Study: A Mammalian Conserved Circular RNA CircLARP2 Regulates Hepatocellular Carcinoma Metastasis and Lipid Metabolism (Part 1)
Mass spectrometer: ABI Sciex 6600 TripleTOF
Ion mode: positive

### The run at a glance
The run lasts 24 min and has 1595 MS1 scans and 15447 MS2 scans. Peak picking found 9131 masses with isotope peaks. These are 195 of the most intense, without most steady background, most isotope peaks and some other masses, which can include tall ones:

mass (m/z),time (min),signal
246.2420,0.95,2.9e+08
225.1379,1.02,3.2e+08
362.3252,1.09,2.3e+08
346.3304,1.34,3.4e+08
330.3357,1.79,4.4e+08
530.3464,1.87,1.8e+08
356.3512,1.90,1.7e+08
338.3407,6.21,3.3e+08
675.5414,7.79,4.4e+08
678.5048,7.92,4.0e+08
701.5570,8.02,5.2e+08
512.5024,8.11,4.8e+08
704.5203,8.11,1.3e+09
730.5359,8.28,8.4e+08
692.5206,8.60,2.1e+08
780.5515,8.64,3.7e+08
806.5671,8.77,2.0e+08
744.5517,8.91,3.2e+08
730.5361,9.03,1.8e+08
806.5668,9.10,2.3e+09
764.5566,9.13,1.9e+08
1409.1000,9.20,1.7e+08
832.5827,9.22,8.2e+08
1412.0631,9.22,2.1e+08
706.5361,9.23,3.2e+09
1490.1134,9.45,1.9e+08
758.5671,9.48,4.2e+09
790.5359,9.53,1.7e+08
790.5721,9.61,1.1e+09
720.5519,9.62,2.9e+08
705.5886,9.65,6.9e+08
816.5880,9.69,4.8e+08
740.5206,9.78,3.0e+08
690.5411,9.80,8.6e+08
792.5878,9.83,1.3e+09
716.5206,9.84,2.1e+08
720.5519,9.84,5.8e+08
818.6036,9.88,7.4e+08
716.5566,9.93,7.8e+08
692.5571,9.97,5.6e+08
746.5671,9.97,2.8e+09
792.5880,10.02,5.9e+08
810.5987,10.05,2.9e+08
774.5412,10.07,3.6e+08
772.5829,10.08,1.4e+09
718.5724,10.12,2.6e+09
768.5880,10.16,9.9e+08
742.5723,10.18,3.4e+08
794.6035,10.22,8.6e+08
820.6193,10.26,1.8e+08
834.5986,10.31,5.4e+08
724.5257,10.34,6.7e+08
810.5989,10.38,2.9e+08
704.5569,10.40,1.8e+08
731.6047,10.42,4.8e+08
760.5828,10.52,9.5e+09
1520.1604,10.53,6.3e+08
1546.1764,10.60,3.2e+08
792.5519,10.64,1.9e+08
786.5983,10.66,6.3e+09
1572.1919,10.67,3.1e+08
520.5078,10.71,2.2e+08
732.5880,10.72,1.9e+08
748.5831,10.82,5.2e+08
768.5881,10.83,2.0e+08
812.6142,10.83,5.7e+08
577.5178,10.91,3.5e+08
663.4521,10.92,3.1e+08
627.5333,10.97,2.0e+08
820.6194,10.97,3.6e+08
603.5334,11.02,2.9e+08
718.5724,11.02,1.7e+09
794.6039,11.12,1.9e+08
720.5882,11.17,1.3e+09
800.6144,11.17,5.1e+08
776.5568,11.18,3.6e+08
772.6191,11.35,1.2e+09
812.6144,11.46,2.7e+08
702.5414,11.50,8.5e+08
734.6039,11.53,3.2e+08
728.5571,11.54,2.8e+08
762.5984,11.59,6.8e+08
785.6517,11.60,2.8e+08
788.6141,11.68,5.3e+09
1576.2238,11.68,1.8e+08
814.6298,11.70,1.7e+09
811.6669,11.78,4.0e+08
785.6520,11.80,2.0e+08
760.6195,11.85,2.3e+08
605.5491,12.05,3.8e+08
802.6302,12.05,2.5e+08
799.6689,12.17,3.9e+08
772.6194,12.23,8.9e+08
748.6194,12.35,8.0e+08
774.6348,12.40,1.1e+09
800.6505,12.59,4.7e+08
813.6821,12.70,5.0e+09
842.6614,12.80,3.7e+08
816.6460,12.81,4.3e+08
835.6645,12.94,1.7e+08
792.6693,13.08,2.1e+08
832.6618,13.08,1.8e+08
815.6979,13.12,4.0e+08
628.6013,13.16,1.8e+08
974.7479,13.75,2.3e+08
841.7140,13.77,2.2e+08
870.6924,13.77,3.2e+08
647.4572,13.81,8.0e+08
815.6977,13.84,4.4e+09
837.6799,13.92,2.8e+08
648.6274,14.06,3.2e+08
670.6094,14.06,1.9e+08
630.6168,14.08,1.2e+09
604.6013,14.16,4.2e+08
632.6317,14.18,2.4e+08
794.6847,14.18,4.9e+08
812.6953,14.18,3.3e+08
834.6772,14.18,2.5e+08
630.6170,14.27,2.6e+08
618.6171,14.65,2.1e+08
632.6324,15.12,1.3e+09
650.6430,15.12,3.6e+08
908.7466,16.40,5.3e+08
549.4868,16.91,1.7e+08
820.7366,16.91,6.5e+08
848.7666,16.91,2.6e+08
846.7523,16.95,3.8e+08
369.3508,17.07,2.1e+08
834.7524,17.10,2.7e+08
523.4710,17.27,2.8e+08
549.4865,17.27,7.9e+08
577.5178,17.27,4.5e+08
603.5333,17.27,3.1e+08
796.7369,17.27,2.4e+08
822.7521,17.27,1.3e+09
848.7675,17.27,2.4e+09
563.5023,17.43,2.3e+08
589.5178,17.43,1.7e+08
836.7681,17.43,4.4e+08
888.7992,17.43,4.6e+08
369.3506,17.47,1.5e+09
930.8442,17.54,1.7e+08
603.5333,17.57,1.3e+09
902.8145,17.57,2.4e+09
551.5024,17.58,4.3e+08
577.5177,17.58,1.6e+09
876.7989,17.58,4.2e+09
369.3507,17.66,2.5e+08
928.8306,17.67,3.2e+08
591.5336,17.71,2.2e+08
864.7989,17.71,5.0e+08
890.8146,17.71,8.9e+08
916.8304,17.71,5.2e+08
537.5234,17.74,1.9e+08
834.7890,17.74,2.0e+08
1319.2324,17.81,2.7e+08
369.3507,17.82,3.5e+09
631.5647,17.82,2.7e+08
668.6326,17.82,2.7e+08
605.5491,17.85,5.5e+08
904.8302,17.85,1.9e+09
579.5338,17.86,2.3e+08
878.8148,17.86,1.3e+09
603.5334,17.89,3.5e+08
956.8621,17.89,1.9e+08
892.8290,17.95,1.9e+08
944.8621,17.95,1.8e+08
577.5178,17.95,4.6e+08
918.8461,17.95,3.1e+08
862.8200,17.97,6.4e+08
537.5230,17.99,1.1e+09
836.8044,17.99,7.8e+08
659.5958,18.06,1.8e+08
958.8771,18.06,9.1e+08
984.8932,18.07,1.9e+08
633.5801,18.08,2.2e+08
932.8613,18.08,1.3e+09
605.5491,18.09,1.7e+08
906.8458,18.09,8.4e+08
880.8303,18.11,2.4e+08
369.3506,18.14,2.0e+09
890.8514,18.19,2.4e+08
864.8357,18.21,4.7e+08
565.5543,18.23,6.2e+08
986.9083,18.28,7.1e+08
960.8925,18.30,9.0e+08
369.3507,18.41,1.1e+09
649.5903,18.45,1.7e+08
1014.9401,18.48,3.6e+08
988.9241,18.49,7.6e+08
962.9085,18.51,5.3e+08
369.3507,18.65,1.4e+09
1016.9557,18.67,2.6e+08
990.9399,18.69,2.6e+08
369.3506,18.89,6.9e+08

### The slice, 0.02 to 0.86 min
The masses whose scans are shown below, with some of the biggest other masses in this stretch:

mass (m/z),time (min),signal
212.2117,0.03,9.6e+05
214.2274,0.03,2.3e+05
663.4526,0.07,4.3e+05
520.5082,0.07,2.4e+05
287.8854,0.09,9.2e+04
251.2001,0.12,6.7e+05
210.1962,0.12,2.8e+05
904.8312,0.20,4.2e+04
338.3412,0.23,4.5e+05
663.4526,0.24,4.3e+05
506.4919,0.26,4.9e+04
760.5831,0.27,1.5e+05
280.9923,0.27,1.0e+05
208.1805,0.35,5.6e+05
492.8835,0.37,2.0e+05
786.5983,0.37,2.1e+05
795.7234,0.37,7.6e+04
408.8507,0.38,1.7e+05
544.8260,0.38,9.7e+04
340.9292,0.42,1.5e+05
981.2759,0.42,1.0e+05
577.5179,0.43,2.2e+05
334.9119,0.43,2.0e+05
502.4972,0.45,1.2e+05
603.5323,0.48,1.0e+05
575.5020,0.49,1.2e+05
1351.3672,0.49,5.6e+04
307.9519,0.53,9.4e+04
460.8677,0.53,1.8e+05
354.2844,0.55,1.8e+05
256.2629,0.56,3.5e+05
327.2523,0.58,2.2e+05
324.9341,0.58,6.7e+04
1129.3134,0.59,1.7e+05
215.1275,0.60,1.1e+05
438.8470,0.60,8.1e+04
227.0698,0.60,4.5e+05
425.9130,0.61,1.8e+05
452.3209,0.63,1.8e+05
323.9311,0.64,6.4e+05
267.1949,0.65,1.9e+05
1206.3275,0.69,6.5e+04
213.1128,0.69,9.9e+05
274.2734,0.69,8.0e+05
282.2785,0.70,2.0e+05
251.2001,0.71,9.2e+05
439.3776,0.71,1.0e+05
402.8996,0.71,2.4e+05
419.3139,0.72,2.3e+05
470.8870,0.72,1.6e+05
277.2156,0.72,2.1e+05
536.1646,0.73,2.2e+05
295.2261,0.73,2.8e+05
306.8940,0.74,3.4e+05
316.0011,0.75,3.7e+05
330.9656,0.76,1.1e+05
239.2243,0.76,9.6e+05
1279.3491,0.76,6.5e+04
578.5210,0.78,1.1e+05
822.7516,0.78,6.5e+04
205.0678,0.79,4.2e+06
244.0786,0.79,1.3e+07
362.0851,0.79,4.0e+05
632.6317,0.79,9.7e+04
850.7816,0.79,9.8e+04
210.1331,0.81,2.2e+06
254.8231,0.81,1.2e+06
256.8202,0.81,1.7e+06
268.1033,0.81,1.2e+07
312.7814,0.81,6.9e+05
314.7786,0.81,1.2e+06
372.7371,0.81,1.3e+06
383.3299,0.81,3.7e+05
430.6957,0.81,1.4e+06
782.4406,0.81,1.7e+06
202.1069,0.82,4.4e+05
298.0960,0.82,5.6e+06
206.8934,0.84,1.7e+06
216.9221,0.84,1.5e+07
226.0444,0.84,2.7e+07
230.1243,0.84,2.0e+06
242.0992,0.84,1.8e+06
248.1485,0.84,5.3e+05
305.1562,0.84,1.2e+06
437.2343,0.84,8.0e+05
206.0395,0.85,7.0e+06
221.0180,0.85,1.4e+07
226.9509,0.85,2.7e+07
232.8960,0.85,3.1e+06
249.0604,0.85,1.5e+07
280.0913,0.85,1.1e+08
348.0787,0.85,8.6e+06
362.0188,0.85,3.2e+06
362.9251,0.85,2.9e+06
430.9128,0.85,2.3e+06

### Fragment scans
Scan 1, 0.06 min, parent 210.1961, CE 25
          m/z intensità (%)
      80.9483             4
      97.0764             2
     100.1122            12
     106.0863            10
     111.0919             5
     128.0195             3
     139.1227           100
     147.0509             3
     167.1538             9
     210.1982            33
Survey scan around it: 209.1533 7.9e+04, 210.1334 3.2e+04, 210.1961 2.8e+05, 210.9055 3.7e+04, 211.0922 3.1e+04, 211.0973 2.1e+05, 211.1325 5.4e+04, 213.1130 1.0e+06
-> Ion formula C12H24N3+; adduct and structure open.
Assigned peaks:
  100.1122 C6H14N+ loss of C6H10N2
  111.0919 C6H11N2+ loss of C6H13N
  139.1227 C8H15N2+ loss of C4H9N
  167.1538 C10H19N2+ loss of C2H5N
  210.1982 C12H24N3+ (precursor)

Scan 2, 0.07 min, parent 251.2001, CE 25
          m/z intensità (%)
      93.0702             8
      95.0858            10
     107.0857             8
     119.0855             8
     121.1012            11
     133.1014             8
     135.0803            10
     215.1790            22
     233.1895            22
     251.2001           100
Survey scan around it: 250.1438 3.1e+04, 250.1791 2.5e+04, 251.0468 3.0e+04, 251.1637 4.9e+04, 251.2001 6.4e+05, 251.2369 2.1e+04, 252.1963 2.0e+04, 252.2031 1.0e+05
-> Ion formula C16H27O2+; adduct and structure open.
Assigned peaks:
  93.0702 C7H9+ loss of C9H18O2
  95.0858 C7H11+ loss of C9H16O2
  107.0857 C8H11+ loss of C8H16O2
  119.0855 C9H11+ loss of C7H16O2
  121.1012 C9H13+ loss of C7H14O2
  133.1014 C10H13+ loss of C6H14O2
  135.0803 C9H11O+ loss of C7H16O
  215.1790 C16H23+ loss of 2 H2O
  233.1895 C16H25O+ loss of H2O
  251.2001 C16H27O2+ (precursor)

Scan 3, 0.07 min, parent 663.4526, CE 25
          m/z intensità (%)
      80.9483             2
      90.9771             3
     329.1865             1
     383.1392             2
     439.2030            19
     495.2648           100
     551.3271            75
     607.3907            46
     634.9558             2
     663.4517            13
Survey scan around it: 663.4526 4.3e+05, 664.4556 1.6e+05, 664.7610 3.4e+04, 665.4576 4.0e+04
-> C42H63O4P, seen as [M+H]+. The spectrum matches Tris(2,4-di-tert-butylphenyl)phosphate, CC(C)(C)c1ccc(OP(=O)(Oc2ccc(C(C)(C)C)cc2C(C)(C)C)Oc2ccc(C(C)(C)C)cc2C(C)(C)C)c(C(C)(C)C)c1 (MSI level 2).
Assigned peaks:
  439.2030 C26H32O4P+
  495.2648 C30H40O4P+ loss of C12H24
  551.3271 C34H48O4P+ loss of C8H16
  607.3907 C38H56O4P+ loss of C4H8
  663.4517 C42H64O4P+ (precursor)

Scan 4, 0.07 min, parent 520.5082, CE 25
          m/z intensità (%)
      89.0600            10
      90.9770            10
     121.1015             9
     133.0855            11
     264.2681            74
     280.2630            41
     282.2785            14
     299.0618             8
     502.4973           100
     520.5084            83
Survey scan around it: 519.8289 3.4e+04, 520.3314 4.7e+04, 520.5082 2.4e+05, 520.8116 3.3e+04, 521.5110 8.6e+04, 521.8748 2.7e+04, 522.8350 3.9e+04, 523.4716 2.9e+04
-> [M+H-H2O]+ of Cer 18:1;O2/16:0, C34H67NO3 (rule-based lipid annotation).
Assigned peaks:
  121.1015 C9H13+
  264.2681 C18H34N+
  280.2630 C18H34NO+
  282.2785 C18H36NO+
  502.4973 C34H64NO+ loss of H2O
  520.5084 C34H66NO2+ (precursor)

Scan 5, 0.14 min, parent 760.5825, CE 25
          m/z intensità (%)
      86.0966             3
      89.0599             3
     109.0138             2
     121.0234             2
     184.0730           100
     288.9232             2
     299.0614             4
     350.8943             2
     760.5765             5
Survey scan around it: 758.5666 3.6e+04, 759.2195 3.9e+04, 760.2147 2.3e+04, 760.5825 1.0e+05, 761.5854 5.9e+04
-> Level 3: PC 34:1 | C42H82NO8P | [M+H]+. Sum composition; the individual chains are not resolved.
Assigned peaks:
  184.0730 C5H15NO4P+
  760.5765 C42H83NO8P+ (precursor)

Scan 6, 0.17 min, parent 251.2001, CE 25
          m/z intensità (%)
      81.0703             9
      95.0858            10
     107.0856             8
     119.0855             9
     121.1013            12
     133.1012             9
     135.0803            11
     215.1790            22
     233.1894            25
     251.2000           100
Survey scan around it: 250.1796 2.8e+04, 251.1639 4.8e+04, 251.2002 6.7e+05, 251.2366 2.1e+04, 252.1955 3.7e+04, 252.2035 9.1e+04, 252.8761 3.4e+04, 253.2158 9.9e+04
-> Ion formula C16H27O2+; adduct and structure open.
Assigned peaks:
  81.0703 C6H9+ loss of C10H18O2
  95.0858 C7H11+ loss of C9H16O2
  107.0856 C8H11+ loss of C8H16O2
  119.0855 C9H11+ loss of C7H16O2
  121.1013 C9H13+ loss of C7H14O2
  133.1012 C10H13+ loss of C6H14O2
  135.0803 C9H11O+ loss of C7H16O
  215.1790 C16H23+ loss of 2 H2O
  233.1894 C16H25O+ loss of H2O
  251.2000 C16H27O2+ (precursor)

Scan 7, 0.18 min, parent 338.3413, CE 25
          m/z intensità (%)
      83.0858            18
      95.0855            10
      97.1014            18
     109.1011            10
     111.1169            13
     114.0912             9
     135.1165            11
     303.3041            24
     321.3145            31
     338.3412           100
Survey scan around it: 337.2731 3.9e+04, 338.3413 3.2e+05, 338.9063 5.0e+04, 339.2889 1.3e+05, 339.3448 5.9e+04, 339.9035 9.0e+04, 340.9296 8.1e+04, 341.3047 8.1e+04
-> Likely formula C22H43NO ([M+H]+, ion C22H44NO+). Likely class: Fatty Acyls.
Assigned peaks:
  83.0858 C6H11+
  95.0855 C7H11+
  97.1014 C7H13+
  109.1011 C8H13+
  111.1169 C8H15+
  114.0912 C6H12NO+
  135.1165 C10H15+
  303.3041 C22H39+ loss of H2O + NH3
  321.3145 C22H41O+ loss of NH3
  338.3412 C22H44NO+ (precursor)

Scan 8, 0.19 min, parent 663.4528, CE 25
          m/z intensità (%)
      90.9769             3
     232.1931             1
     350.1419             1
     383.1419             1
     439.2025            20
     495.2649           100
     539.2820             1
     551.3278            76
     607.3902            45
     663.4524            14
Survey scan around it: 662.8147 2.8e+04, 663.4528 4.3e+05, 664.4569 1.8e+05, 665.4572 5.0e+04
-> Level 2: Tris(2,4-di-tert-butylphenyl)phosphate | C42H63O4P | [M+H]+ | CC(C)(C)c1ccc(OP(=O)(Oc2ccc(C(C)(C)C)cc2C(C)(C)C)Oc2ccc(C(C)(C)C)cc2C(C)(C)C)c(C(C)(C)C)c1.
Assigned peaks:
  383.1419 C22H24O4P+
  439.2025 C26H32O4P+
  495.2649 C30H40O4P+ loss of C12H24
  551.3278 C34H48O4P+ loss of C8H16
  607.3902 C38H56O4P+ loss of C4H8
  663.4524 C42H64O4P+ (precursor)

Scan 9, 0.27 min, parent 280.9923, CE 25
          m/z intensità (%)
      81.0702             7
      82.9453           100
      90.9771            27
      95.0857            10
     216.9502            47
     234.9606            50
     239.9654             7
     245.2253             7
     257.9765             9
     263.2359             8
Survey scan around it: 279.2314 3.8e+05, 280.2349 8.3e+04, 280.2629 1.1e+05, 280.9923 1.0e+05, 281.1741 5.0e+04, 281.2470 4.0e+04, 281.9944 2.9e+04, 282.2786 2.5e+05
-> Unknown.

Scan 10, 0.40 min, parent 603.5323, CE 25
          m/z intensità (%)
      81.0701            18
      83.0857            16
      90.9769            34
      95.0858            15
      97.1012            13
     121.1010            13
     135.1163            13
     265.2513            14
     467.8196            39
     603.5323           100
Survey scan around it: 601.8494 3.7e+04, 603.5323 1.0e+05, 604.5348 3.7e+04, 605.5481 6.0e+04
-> Fragments with one fitting formula: 121.1010 C9H13+, 97.1012 C7H13+, 95.0858 C7H11+, 83.0857 C6H11+, 81.0701 C6H9+.

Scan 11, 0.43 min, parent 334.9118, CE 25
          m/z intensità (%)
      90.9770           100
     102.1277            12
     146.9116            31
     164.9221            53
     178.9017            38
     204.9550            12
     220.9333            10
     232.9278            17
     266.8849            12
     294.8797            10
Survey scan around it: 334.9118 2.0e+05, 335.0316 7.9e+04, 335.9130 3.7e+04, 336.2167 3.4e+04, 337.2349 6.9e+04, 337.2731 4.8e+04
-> Reads as inorganic or metal-containing ion.

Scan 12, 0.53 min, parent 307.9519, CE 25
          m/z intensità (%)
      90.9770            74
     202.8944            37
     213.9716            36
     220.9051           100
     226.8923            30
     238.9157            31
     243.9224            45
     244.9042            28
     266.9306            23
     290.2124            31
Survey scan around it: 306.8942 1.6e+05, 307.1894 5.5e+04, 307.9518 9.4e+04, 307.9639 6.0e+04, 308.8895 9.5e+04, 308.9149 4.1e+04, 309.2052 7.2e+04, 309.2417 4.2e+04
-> Reads as inorganic or metal-containing ion. The spectrum may be mixed.

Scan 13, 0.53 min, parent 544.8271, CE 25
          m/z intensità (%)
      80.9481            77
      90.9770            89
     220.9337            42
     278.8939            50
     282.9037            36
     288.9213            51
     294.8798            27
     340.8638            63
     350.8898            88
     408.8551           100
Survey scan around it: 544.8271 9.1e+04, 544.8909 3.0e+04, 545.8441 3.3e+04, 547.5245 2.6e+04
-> Reads as inorganic or metal-containing ion.

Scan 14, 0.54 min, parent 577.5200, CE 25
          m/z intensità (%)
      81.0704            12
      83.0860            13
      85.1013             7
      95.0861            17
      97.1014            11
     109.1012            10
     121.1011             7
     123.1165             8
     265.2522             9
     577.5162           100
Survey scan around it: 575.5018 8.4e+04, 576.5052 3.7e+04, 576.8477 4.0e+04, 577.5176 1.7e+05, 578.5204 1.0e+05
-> Likely formula C37H70O5 ([M+H-H2O]+, ion C37H69O4+). Likely class: Glycerolipids.
Assigned peaks:
  81.0704 C6H9+
  83.0860 C6H11+
  85.1013 C6H13+
  95.0861 C7H11+
  97.1014 C7H13+
  109.1012 C8H13+
  121.1011 C9H13+
  123.1165 C9H15+
  265.2522 C18H33O+
  577.5162 C37H69O4+ (precursor)

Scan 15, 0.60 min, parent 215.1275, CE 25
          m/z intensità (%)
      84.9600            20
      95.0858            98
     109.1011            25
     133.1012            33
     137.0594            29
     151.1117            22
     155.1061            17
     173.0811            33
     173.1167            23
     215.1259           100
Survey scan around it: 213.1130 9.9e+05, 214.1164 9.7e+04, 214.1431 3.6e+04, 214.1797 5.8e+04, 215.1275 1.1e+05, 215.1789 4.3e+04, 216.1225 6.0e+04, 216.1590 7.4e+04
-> Losses from the precursor: C2H2O to 173.1167, C3H6 to 173.0811, C2H4O2 to 155.1061, CH2O2 + H2O to 151.1117. Fragments with one fitting formula: 173.0811 C8H13O4+, 151.1117 C10H15O+, 109.1011 C8H13+, 95.0858 C7H11+. Candidate ion formulas, none certain: C11H19O4+ 0.36.

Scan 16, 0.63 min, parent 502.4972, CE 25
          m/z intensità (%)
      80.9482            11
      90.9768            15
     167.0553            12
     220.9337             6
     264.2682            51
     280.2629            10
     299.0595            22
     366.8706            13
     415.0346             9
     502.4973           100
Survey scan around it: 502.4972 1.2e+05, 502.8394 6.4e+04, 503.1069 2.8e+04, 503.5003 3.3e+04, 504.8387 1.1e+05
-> Ion formula C34H64NO+; adduct and structure open. Another ion of the same compound would help confirm this.

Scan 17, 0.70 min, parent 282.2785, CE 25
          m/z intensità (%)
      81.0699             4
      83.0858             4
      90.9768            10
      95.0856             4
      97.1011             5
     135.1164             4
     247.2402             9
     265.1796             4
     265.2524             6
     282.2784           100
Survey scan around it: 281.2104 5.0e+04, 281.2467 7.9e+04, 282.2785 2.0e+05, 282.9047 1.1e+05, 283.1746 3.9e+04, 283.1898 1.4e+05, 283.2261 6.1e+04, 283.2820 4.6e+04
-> Ion formula C18H36NO+; adduct and structure open.

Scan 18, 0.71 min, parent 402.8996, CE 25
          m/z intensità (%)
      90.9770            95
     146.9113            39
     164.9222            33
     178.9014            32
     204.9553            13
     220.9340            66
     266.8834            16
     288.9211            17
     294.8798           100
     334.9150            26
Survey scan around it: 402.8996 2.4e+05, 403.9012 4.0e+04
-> Reads as inorganic or metal-containing ion.

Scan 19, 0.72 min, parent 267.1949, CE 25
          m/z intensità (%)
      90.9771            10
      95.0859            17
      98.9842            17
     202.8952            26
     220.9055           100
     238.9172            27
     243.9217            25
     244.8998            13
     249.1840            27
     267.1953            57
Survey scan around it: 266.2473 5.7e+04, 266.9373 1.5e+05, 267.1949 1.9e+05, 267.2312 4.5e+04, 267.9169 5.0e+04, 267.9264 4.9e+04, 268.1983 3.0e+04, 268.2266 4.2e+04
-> Ion formula C16H27O3+; adduct and structure open. This scan alone may not settle the call. Much of the strong signal is not assigned to this ion. The spectrum may be mixed.

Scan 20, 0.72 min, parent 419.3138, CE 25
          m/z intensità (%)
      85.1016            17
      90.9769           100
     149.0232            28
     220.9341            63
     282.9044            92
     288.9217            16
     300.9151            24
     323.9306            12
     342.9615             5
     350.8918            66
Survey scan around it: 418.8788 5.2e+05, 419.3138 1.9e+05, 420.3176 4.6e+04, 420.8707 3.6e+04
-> Ion formula C26H43O4+; adduct and structure open. Much of the strong signal is not assigned to this ion. The spectrum may be mixed.

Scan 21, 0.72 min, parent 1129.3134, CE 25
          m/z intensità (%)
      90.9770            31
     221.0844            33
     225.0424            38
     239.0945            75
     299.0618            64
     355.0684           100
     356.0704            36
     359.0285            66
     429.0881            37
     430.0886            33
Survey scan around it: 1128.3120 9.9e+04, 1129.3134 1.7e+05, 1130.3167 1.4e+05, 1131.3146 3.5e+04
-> Reads as siloxane background ion.

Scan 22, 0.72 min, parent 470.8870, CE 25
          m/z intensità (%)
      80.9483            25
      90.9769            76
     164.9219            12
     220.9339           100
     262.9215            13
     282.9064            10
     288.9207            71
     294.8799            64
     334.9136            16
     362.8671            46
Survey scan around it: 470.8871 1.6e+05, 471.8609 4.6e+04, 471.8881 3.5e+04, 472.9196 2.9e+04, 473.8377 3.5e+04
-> Reads as inorganic or metal-containing ion.

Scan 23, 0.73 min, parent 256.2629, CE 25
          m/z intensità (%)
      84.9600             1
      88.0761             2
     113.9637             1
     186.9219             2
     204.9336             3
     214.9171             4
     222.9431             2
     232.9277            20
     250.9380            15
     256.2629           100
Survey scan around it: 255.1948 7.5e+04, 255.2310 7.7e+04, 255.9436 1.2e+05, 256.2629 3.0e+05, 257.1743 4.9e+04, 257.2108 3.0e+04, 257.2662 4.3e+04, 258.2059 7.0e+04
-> Ion formula C16H34NO+; adduct and structure open. Another ion of the same compound would help confirm this.

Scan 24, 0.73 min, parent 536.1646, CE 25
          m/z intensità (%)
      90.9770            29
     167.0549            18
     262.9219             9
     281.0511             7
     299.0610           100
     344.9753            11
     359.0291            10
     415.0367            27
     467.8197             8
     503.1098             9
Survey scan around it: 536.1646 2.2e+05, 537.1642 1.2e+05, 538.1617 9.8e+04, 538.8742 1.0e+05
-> Reads as siloxane background ion.

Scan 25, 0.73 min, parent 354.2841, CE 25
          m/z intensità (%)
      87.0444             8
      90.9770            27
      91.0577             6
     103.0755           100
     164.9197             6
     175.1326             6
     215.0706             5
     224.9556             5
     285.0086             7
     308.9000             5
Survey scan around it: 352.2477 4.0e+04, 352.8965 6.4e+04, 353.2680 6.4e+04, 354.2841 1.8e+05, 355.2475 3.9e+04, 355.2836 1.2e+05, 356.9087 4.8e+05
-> Tentative composition C17H40NO6+.
Assigned peaks:
  87.0444 C4H7O2+
  103.0755 C5H11O2+
  175.1326 C9H19O3+
Chance of each structure for C17H36O6 [M+NH4]+:
  CCCCOCCOCCOCOCCOCCOCCCC, p=0.34
  none of these, p=0.66

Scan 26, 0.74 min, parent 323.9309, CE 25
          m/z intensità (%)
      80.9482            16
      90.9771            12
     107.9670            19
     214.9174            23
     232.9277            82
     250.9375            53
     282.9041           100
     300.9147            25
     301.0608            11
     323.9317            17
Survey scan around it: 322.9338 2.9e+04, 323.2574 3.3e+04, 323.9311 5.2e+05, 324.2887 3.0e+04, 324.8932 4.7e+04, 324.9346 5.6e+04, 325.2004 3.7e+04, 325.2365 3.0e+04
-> Reads as inorganic or metal-containing ion.

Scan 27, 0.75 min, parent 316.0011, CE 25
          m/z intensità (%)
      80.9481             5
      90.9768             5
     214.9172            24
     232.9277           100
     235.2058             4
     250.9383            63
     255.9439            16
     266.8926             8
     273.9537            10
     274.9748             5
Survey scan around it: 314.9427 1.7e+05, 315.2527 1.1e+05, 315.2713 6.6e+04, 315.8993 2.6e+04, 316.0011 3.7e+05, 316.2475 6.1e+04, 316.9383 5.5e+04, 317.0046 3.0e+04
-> Reads as inorganic or metal-containing ion.

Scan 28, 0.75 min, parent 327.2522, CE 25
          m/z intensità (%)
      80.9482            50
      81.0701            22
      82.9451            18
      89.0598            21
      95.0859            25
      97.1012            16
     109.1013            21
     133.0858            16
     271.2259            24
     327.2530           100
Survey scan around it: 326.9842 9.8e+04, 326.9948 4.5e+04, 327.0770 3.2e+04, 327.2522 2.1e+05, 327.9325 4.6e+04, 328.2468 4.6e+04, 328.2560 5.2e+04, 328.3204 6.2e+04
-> Ion formula C19H35O4+; adduct and structure open.
Assigned peaks:
  81.0701 C6H9+
  95.0859 C7H11+
  97.1012 C7H13+
  109.1013 C8H13+
  327.2530 C19H35O4+ (precursor)

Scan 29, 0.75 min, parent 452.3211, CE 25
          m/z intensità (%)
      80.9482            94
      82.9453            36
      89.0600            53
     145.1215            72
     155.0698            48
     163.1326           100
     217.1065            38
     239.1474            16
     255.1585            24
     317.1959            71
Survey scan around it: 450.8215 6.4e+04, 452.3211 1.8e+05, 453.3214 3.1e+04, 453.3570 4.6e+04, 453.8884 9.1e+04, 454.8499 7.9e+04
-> Likely Bis[2-(2-butoxyethoxy)ethyl] hexandioate, CCCCOCCOCCOC(=O)CCCCC(=O)OCCOCCOCCCC or a close isomer (C22H42O8, [M+NH4]+).
Assigned peaks:
  89.0600 C4H9O2+
  145.1215 C8H17O2+
  155.0698 C8H11O3+
  163.1326 C8H19O3+
  217.1065 C10H17O5+
Chance of each structure for C22H42O8 [M+NH4]+:
  Bis[2-(2-butoxyethoxy)ethyl] hexandioate, CCCCOCCOCCOC(=O)CCCCC(=O)OCCOCCOCCCC, p=0.33
  bis[2-(2-butoxyethoxy)ethyl] 2-propylpropanedioate, CCCCOCCOCCOC(=O)C(CCC)C(=O)OCCOCCOCCCC, p=0.04
  bis[2-[2-(2-methylpropoxy)ethoxy]ethyl] hexanedioate, CC(C)COCCOCCOC(=O)CCCCC(=O)OCCOCCOCC(C)C, p=0.04
  bis[2-(2-butoxyethoxy)ethyl] 3-methylpentanedioate, CCCCOCCOCCOC(=O)CC(C)CC(=O)OCCOCCOCCCC, p=0.03
  none of these, p=0.56

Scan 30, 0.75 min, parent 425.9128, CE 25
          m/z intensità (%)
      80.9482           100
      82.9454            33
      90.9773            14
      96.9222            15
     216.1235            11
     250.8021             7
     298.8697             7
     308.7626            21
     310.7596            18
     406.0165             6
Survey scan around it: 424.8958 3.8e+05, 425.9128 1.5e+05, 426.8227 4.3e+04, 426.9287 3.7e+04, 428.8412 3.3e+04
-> Reads as inorganic or metal-containing ion.

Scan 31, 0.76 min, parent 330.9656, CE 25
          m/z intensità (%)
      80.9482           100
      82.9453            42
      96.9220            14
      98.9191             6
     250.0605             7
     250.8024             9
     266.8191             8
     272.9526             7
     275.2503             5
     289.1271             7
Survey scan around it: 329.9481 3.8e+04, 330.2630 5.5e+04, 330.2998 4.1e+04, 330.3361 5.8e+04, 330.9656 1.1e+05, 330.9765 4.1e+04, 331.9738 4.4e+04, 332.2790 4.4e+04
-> Reads as inorganic or metal-containing ion.

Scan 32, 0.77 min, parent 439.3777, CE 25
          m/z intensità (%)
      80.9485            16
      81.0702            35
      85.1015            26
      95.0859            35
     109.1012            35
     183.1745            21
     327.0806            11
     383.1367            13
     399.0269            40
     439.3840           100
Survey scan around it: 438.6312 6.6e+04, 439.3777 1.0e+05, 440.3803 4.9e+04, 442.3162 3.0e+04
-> Fragments with one fitting formula: 109.1012 C8H13+, 95.0859 C7H11+, 85.1015 C6H13+, 81.0702 C6H9+.

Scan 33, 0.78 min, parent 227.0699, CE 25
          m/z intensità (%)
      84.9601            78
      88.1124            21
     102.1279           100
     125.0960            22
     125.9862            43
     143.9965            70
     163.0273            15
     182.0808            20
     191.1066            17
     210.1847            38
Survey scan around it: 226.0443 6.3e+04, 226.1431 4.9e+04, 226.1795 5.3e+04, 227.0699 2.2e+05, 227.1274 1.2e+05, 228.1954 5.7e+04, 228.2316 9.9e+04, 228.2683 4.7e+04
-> Fragments with one fitting formula: 88.1124 C5H14N+. The spectrum may be mixed.

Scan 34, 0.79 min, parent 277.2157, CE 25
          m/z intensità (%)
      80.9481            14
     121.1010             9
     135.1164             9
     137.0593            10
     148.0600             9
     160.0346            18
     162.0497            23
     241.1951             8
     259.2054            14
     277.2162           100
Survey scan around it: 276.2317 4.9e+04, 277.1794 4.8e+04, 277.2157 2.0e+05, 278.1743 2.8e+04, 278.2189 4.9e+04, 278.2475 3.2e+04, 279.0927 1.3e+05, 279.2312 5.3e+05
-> Ion formula C18H29O2+; adduct and structure open.
Assigned peaks:
  121.1010 C9H13+ loss of C9H16O2
  135.1164 C10H15+ loss of C8H14O2
  137.0593 C8H9O2+ loss of C10H20
  241.1951 C18H25+ loss of 2 H2O
  259.2054 C18H27O+ loss of H2O
  277.2162 C18H29O2+ (precursor)

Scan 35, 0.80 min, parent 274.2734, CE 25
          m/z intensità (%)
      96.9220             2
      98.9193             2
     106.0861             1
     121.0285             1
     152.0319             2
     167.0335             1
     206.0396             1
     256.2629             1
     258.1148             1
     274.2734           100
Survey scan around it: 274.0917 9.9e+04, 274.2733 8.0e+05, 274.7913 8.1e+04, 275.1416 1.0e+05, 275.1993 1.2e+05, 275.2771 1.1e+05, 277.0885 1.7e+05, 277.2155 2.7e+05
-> Tentative composition C16H36NO2+.

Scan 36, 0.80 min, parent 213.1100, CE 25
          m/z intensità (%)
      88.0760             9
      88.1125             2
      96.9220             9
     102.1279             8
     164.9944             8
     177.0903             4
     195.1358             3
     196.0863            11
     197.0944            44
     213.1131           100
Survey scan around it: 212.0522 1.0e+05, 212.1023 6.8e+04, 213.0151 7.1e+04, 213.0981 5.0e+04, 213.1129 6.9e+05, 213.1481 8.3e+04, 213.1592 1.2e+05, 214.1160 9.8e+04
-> Fragments with one fitting formula: 88.0760 C4H10NO+.

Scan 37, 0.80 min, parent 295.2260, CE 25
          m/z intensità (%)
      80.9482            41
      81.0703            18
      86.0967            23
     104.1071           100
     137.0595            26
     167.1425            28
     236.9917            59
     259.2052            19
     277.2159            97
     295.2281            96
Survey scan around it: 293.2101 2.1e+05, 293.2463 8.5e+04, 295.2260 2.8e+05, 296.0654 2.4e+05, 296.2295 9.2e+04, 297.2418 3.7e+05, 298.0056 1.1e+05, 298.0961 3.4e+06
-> Losses from the precursor: H2O to 277.2159, 2 H2O to 259.2052. Fragments with one fitting formula: 104.1071 C5H14NO+, 86.0967 C5H12N+, 81.0703 C6H9+. Commonly read as 104.1071 (choline), 86.0967 (leucine or isoleucine immonium), though other structures fit.

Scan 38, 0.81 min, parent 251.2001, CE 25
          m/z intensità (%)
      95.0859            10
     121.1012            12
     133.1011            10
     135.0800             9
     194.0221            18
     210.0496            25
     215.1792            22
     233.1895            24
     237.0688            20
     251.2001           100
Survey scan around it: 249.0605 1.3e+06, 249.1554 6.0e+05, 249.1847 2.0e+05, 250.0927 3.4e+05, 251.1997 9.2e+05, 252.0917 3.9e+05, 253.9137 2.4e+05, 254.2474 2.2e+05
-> Ion formula C16H27O2+; adduct and structure open.
Assigned peaks:
  95.0859 C7H11+ loss of C9H16O2
  121.1012 C9H13+ loss of C7H14O2
  133.1011 C10H13+ loss of C6H14O2
  135.0800 C9H11O+ loss of C7H16O
  215.1792 C16H23+ loss of 2 H2O
  233.1895 C16H25O+ loss of H2O
  251.2001 C16H27O2+ (precursor)

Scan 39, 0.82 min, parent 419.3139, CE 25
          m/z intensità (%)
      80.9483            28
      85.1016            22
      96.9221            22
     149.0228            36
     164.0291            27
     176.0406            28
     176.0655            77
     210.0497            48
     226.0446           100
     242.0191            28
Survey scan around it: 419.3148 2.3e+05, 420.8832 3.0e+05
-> Tentative composition C26H43O4+. This scan alone may not settle the call. Much of the strong signal is not assigned to this ion.

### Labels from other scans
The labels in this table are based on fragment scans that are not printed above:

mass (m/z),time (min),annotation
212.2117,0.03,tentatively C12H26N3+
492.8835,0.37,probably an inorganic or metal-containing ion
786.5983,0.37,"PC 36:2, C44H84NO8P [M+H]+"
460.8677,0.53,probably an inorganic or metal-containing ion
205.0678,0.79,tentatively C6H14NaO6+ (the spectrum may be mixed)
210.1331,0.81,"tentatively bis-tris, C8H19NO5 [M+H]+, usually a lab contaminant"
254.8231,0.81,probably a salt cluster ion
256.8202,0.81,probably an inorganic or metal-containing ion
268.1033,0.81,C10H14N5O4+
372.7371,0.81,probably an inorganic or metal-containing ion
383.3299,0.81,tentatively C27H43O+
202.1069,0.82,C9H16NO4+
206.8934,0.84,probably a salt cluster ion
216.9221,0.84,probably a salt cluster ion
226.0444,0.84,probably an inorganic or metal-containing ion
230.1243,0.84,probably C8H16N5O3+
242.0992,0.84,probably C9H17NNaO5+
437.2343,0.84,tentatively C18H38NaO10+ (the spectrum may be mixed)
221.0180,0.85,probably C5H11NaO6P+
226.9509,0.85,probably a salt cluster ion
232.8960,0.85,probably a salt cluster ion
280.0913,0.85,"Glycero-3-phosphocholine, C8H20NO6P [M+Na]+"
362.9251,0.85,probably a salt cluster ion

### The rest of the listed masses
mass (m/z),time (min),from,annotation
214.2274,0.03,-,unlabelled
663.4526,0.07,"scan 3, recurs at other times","putatively Tris(2,4-di-tert-butylphenyl)phosphate, C42H63O4P [M+H]+, usually a lab contaminant (perhaps background, or a peak's tail)"
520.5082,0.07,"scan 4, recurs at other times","Cer 18:1;O2/16:0, C34H67NO3 [M+H-H2O]+ (perhaps background, or a peak's tail)"
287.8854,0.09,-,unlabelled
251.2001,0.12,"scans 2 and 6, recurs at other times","C16H27O2+ (perhaps background, or a peak's tail)"
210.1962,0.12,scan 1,C12H24N3+
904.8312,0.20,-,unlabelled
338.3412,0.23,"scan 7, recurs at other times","probably C22H43NO [M+H]+ (perhaps background, or a peak's tail)"
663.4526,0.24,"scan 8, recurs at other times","putatively Tris(2,4-di-tert-butylphenyl)phosphate, C42H63O4P [M+H]+, usually a lab contaminant (perhaps background, or a peak's tail)"
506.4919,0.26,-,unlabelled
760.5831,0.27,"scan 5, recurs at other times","PC 34:1, C42H82NO8P [M+H]+ (perhaps background, or a peak's tail)"
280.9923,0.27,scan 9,unlabelled
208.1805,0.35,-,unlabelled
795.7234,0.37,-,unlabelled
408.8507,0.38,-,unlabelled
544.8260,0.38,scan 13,probably an inorganic or metal-containing ion
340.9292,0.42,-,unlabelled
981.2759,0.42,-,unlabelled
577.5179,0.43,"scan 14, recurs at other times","probably C37H70O5 [M+H-H2O]+ (perhaps background, or a peak's tail)"
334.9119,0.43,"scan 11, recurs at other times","probably an inorganic or metal-containing ion (perhaps background, or a peak's tail)"
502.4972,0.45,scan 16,probably C34H64NO+
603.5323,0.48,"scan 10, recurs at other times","unlabelled (perhaps background, or a peak's tail)"
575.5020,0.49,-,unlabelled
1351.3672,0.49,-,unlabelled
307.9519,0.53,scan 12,probably an inorganic or metal-containing ion
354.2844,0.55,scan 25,tentatively C17H40NO6+
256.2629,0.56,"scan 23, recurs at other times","probably C16H34NO+ (perhaps background, or a peak's tail)"
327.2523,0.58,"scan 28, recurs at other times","C19H35O4+ (perhaps background, or a peak's tail)"
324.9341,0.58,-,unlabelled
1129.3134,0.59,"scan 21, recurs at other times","probably a siloxane background ion (perhaps background, or a peak's tail)"
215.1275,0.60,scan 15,unlabelled
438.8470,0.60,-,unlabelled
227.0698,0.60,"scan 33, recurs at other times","unlabelled (perhaps background, or a peak's tail)"
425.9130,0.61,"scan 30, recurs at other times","probably an inorganic or metal-containing ion (perhaps background, or a peak's tail)"
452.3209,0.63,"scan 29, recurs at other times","likely Bis[2-(2-butoxyethoxy)ethyl] hexandioate or an isomer, C22H42O8 [M+NH4]+, usually a lab contaminant (perhaps background, or a peak's tail)"
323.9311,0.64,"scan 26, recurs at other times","probably an inorganic or metal-containing ion (perhaps background, or a peak's tail)"
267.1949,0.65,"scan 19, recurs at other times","probably C16H27O3+ (the spectrum may be mixed) (perhaps background, or a peak's tail)"
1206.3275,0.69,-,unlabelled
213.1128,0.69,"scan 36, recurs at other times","unlabelled (perhaps background, or a peak's tail)"
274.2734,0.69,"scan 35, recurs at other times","tentatively C16H36NO2+ (perhaps background, or a peak's tail)"
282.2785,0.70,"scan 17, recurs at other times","probably C18H36NO+ (perhaps background, or a peak's tail)"
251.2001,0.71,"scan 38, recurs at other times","C16H27O2+ (perhaps background, or a peak's tail)"
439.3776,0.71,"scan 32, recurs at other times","unlabelled (perhaps background, or a peak's tail)"
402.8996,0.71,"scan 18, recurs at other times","probably an inorganic or metal-containing ion (perhaps background, or a peak's tail)"
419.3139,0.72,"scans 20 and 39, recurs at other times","probably C26H43O4+ (the spectrum may be mixed) (perhaps background, or a peak's tail)"
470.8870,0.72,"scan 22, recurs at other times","probably an inorganic or metal-containing ion (perhaps background, or a peak's tail)"
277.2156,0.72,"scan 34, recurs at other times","C18H29O2+ (perhaps background, or a peak's tail)"
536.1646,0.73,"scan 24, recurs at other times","probably a siloxane background ion (perhaps background, or a peak's tail)"
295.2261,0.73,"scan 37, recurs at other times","unlabelled (perhaps background, or a peak's tail)"
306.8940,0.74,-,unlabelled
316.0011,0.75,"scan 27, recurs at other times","probably an inorganic or metal-containing ion (perhaps background, or a peak's tail)"
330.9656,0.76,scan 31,probably an inorganic or metal-containing ion
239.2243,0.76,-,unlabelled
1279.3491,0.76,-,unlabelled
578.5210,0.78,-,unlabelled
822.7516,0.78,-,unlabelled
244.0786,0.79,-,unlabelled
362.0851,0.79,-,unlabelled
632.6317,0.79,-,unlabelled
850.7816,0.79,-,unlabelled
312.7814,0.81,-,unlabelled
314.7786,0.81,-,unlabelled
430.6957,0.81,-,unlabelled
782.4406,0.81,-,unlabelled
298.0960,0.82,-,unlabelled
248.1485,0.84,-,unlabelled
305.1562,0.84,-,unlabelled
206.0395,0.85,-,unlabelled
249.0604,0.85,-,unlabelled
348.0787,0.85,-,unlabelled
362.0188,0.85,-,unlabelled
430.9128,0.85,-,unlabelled